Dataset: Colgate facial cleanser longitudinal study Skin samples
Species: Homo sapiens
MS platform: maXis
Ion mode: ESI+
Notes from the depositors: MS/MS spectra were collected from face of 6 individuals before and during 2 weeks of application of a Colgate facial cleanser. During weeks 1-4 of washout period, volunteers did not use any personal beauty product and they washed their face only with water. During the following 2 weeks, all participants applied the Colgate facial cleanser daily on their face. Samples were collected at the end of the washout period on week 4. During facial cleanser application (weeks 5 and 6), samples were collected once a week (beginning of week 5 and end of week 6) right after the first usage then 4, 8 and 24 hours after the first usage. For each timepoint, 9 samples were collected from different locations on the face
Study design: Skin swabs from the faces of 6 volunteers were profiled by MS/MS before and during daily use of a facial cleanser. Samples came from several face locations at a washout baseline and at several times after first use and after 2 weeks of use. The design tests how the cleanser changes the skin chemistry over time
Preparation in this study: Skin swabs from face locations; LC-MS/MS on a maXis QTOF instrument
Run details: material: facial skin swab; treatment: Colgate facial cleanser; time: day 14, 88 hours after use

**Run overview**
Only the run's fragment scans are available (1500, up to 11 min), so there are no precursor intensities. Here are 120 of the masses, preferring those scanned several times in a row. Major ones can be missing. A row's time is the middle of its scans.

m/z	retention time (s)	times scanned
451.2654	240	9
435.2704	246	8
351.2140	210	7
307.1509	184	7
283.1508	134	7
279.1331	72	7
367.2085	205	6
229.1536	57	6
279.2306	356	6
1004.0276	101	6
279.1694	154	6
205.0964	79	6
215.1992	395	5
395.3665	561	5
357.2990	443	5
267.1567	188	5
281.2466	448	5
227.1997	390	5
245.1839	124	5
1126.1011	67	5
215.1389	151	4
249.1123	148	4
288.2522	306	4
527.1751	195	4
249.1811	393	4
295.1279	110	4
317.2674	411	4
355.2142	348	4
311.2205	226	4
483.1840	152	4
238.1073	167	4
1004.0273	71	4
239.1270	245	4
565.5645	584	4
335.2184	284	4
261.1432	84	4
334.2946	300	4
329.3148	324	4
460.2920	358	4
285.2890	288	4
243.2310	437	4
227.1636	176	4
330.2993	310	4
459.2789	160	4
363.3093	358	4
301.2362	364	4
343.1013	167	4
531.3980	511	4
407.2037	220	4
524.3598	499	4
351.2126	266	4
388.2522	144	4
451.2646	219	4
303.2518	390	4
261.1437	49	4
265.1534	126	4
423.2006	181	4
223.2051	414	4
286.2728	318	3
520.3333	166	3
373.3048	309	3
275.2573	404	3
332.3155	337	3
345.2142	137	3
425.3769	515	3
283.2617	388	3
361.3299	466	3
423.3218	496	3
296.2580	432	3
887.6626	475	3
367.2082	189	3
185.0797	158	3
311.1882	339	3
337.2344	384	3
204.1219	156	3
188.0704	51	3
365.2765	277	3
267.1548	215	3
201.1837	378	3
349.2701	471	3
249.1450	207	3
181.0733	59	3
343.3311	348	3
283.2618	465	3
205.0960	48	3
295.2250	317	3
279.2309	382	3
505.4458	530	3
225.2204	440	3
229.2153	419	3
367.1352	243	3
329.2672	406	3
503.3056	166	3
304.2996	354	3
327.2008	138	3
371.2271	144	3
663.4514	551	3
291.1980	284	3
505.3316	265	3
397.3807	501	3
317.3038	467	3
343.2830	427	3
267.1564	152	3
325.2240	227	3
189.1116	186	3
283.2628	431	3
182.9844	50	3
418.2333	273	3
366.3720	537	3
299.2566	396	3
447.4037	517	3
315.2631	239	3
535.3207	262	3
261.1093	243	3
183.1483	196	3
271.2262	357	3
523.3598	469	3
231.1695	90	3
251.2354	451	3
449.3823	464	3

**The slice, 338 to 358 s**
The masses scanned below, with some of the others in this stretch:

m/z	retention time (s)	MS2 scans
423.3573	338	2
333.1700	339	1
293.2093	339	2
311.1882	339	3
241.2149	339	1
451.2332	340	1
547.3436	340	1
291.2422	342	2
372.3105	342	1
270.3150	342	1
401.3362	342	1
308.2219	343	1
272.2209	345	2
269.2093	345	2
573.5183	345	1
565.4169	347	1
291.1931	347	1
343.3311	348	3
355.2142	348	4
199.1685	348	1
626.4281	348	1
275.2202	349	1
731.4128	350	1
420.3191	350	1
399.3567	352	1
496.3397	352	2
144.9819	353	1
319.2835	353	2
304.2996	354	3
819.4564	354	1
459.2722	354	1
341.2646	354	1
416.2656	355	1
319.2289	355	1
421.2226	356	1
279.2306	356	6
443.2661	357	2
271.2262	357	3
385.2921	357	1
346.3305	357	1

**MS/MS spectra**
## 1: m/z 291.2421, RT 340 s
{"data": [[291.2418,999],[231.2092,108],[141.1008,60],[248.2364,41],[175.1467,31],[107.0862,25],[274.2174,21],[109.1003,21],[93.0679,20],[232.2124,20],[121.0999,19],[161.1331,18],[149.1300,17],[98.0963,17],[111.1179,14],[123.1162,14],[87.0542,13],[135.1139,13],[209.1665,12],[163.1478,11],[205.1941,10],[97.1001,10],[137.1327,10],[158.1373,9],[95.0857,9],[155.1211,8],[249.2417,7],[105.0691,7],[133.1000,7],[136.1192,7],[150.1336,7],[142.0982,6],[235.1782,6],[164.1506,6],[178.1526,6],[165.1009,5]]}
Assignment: The ion is C18H31N2O+. (p = 0.96).
Annotated peaks: 87.0542 = C3H7N2O+; 95.0857 = C7H11+; 97.1001 = C7H13+; 98.0963 = C6H12N+; 105.0691 = C8H9+; 107.0862 = C8H11+; 109.1003 = C8H13+; 111.1179 = C8H15+; 121.0999 = C9H13+; 123.1162 = C9H15+; 133.1000 = C10H13+; 137.1327 = C10H17+; 141.1008 = C7H13N2O+; 161.1331 = C12H17+; 163.1478 = C12H19+; 165.1009 = C9H13N2O+; 175.1467 = C13H19+; 205.1941 = C15H25+; 231.2092 = C17H27+; 235.1782 = C14H23N2O+; 248.2364 = C17H30N+; 274.2174 = C18H28NO+; 291.2418 = C18H31N2O+ precursor

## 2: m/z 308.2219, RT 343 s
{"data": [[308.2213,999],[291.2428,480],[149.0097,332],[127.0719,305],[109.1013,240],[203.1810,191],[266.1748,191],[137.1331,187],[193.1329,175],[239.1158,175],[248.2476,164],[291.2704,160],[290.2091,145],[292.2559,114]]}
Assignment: Ion formula probably C18H30NO3+.

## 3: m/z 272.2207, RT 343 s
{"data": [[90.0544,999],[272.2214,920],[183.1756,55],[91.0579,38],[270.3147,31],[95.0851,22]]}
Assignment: Likely 2-(dodecanoylamino)propanoic acid, CCCCCCCCCCCC(=O)NC(C)C(=O)O or a close isomer (C15H29NO3, [M+H]+). (p = 0.82). Class: Carboxylic acids and derivatives.
Chance of each structure for C15H29NO3 [M+H]+: 2-(dodecanoylamino)propanoic acid, CCCCCCCCCCCC(=O)NC(C)C(=O)O 0.40; N-Dodecanoyl-N-methylglycine, CCCCCCCCCCCC(=O)N(C)CC(=O)O 0.17; none of these 0.43
Annotated peaks: 90.0544 = C3H8NO2+; 183.1756 = C12H23O+; 272.2214 = C15H30NO3+ precursor

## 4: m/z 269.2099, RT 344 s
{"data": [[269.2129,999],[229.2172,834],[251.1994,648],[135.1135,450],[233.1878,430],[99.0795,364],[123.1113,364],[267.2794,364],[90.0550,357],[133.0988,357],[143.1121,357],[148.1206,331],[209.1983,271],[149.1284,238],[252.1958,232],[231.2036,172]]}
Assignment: Ion formula probably C16H29O3+.

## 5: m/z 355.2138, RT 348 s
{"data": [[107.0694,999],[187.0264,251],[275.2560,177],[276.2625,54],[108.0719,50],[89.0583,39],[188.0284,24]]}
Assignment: Likely 2-(2-dodecoxyethoxy)ethyl hydrogen sulfate, CCCCCCCCCCCCOCCOCCOS(=O)(=O)O or a close isomer (C16H34O6S, [M+H]+). (p = 0.76). Class: Organic sulfuric acids and derivatives.
Annotated peaks: 107.0694 = C4H11O3+; 187.0264 = C4H11O6S+; 275.2560 = C16H35O3+

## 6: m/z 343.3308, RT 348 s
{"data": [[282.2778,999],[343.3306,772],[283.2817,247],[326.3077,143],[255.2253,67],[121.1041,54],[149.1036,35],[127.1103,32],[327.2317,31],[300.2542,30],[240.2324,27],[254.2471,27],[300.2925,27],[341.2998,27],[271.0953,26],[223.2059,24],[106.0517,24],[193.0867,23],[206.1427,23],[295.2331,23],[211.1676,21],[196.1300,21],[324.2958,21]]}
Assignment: Ion formula probably C20H43N2O2+. A better scan would help confirm this. (p = 0.73).
Annotated peaks: 282.2778 = C18H36NO+; 343.3306 = C20H43N2O2+ precursor

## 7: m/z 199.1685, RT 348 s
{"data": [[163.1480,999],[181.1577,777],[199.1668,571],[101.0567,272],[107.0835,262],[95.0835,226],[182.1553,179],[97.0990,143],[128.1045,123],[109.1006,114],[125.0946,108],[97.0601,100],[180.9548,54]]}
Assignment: Neutral losses: H2O to 181.1577, 2 H2O to 163.1480.

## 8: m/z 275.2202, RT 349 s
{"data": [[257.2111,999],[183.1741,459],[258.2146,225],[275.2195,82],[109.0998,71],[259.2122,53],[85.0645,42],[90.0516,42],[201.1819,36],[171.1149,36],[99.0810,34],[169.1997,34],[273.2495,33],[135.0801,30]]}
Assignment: Tentatively the lipid MG 12:0 (C15H30O4, [M+H]+). (p = 0.66).
Annotated peaks: 85.0645 = C5H9O+; 109.0998 = C8H13+; 183.1741 = C12H23O+; 257.2111 = C15H29O3+; 275.2195 = C15H31O4+ precursor

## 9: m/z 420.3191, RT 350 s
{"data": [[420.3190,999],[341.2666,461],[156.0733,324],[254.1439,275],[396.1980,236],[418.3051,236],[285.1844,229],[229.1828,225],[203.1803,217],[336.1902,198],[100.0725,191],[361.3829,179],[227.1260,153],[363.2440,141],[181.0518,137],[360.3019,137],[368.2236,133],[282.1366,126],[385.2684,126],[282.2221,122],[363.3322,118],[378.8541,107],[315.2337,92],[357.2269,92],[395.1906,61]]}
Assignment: The ion is C24H42N3O3+. A better scan would help confirm this.

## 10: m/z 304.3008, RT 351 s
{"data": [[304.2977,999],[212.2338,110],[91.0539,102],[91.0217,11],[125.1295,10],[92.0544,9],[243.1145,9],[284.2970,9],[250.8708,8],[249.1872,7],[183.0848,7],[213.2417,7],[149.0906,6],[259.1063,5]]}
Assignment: The ion is C21H38N+.

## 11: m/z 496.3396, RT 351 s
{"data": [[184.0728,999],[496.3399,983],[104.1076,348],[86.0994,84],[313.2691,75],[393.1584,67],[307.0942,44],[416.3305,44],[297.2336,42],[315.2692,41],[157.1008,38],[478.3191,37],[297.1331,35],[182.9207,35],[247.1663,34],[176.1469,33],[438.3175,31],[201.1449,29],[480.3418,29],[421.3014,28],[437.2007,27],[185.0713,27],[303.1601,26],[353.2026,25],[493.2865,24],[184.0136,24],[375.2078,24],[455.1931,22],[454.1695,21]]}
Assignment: lysophosphatidylcholine; LPC 16:0; C24H50NO7P; [M+H]+. The spectrum gives chain length, not branching or attachment site.
Annotated peaks: 104.1076 = C5H14NO+; 184.0728 = C5H15NO4P+; 315.2692 = C22H35O+; 416.3305 = C23H47NO3P+; 496.3399 = C24H51NO7P+ precursor

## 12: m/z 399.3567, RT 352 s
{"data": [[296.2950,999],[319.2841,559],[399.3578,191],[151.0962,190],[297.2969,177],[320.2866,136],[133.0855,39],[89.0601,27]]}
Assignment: Likely pendecamaine, CCCCCCCCCCCCCCCC(=O)NCCC[N+](C)(C)CC(=O)[O-] or a close isomer (C23H46N2O3, [M+H]+). (p = 0.80). Class: Carboxylic acids and derivatives.
Annotated peaks: 296.2950 = C19H38NO+; 399.3578 = C23H47N2O3+ precursor

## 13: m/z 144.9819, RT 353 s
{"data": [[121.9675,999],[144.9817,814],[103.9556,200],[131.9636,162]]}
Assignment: Probably not a sample metabolite as such: iron adduct ion, FeC3H7NO2+. (p = 0.95)

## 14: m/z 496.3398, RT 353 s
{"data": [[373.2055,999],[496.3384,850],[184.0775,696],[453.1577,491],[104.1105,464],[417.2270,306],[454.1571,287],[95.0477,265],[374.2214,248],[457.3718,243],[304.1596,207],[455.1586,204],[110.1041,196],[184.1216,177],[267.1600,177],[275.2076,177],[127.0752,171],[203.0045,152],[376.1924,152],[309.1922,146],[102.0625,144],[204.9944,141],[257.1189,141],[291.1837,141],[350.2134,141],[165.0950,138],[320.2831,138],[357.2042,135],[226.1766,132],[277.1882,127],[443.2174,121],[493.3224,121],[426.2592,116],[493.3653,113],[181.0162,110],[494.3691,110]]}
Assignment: Ion formula probably C24H51NO7P+. Some main peaks are unassigned, so the spectrum may be mixed.

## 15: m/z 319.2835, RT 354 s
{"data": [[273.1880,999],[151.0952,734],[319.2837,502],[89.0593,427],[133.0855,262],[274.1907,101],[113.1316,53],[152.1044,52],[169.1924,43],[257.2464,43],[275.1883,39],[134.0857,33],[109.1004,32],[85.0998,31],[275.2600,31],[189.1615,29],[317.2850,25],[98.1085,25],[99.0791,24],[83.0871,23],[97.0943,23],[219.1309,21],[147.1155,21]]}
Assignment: The ion is C18H39O4+. (p = 1.00). Class: Organooxygen compounds.
Annotated peaks: 113.1316 = C8H17+; 151.0952 = C6H15O4+; 257.2464 = C16H33O2+; 319.2837 = C18H39O4+ precursor

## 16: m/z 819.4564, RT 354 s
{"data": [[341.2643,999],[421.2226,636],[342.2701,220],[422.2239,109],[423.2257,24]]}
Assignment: Ion formula probably C36H76NaO14S2+. (p = 0.81).
Annotated peaks: 341.2643 = C18H38NaO4+

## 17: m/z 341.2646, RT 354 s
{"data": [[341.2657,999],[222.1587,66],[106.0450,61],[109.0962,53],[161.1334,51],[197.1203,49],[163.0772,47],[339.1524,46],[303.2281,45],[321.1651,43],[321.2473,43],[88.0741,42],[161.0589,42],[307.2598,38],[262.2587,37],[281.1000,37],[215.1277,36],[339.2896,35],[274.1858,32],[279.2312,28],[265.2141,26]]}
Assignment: The ion is C18H38NaO4+. This ion alone may not settle the call.

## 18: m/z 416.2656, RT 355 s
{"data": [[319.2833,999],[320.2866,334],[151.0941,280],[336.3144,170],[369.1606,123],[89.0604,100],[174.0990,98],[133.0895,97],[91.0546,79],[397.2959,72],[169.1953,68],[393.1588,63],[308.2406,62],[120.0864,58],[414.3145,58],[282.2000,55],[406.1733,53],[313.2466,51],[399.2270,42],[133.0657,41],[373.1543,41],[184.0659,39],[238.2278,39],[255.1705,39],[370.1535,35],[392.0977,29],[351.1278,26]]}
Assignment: Tentatively 2-[2-(2-dodecoxyethoxy)ethoxy]ethyl hydrogen sulfate, CCCCCCCCCCCCOCCOCCOCCOS(=O)(=O)O or a related isomer (C18H38O7S, [M+NH4]+). (p = 0.59).
Annotated peaks: 89.0604 = C4H9O2+; 91.0546 = C7H7+; 133.0657 = C9H9O+; 169.1953 = C12H25+; 308.2406 = C15H34NO5+; 319.2833 = C18H39O4+

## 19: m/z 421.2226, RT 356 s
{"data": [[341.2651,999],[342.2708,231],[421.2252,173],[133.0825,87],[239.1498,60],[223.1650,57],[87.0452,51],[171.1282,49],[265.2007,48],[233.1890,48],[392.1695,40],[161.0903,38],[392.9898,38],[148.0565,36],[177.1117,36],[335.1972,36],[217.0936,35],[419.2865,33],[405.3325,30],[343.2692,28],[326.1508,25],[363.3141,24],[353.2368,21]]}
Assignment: Elutes with scan 18, and the two masses fit one molecule, C18H38O7S, as [M+NH4]+ there and [M+Na]+ here. Tentatively 2-[2-(2-dodecoxyethoxy)ethoxy]ethyl hydrogen sulfate, CCCCCCCCCCCCOCCOCCOCCOS(=O)(=O)O or a related isomer (C18H38O7S, [M+Na]+). (p = 0.52). Class: Organic sulfuric acids and derivatives.
Annotated peaks: 87.0452 = C4H7O2+; 223.1650 = C12H24NaO2+; 239.1498 = C10H23O6+; 265.2007 = C13H29O5+; 341.2651 = C18H38NaO4+; 421.2252 = C18H38NaO7S+ precursor

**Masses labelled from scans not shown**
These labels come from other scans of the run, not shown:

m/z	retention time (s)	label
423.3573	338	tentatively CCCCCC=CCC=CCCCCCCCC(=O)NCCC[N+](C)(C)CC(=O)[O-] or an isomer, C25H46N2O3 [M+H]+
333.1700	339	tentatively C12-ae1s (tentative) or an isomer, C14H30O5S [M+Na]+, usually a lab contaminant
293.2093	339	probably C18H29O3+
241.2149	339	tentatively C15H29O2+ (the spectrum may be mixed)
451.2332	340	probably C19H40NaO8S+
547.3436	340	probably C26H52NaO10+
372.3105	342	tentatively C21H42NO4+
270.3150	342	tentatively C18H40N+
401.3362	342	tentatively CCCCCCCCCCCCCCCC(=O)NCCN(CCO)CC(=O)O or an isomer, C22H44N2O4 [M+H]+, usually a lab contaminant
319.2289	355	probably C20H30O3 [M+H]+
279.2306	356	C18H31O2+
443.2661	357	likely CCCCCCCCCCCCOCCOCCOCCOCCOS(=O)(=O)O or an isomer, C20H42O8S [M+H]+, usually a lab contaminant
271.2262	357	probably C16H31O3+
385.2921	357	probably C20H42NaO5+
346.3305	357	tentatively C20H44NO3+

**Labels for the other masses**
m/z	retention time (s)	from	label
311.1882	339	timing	probably [M+H]+ of the molecule that gives 333.1700 (tentatively C12-ae1s (tentative) or an isomer), usually a lab contaminant
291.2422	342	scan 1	C18H31N2O+
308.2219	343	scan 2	tentatively C18H30NO3+
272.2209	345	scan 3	likely 2-(dodecanoylamino)propanoic acid or an isomer, C15H29NO3 [M+H]+
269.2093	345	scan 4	tentatively C16H29O3+
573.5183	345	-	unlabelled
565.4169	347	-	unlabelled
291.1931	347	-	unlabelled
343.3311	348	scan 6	tentatively C20H43N2O2+
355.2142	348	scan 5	likely 2-(2-dodecoxyethoxy)ethyl hydrogen sulfate or an isomer, C16H34O6S [M+H]+, usually a lab contaminant
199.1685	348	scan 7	unlabelled
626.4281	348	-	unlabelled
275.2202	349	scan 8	tentatively MG 12:0, C15H30O4 [M+H]+
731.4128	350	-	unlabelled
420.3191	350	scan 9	probably C24H42N3O3+
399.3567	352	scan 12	likely pendecamaine or an isomer, C23H46N2O3 [M+H]+, usually a lab contaminant
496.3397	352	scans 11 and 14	LPC 16:0, C24H50NO7P [M+H]+
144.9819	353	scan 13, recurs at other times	probably an iron adduct ion (perhaps background, or a peak's tail)
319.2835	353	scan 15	C18H39O4+
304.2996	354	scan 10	probably C21H38N+
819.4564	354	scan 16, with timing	probably [2M+Na]+ of the molecule that gives 416.2656 (C18H38O7S), usually a lab contaminant
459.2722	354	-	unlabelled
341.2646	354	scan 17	probably C18H38NaO4+
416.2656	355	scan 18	tentatively 2-[2-(2-dodecoxyethoxy)ethoxy]ethyl hydrogen sulfate or an isomer, C18H38O7S [M+NH4]+, usually a lab contaminant
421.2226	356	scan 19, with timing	probably [M+Na]+ of the molecule that gives 416.2656 (C18H38O7S), usually a lab contaminant

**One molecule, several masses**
- At 339 s, 2 masses probably come from one molecule, tentatively C12-ae1s (tentative) or an isomer (C14H30O5S), usually a lab contaminant: 333.1700 [M+Na]+ and 311.1882 [M+H]+.
- At 355 s, 3 masses probably come from one molecule, tentatively 2-[2-(2-dodecoxyethoxy)ethoxy]ethyl hydrogen sulfate or an isomer (C18H38O7S), usually a lab contaminant: 416.2656 [M+NH4]+, 421.2226 [M+Na]+ and 819.4564 [2M+Na]+.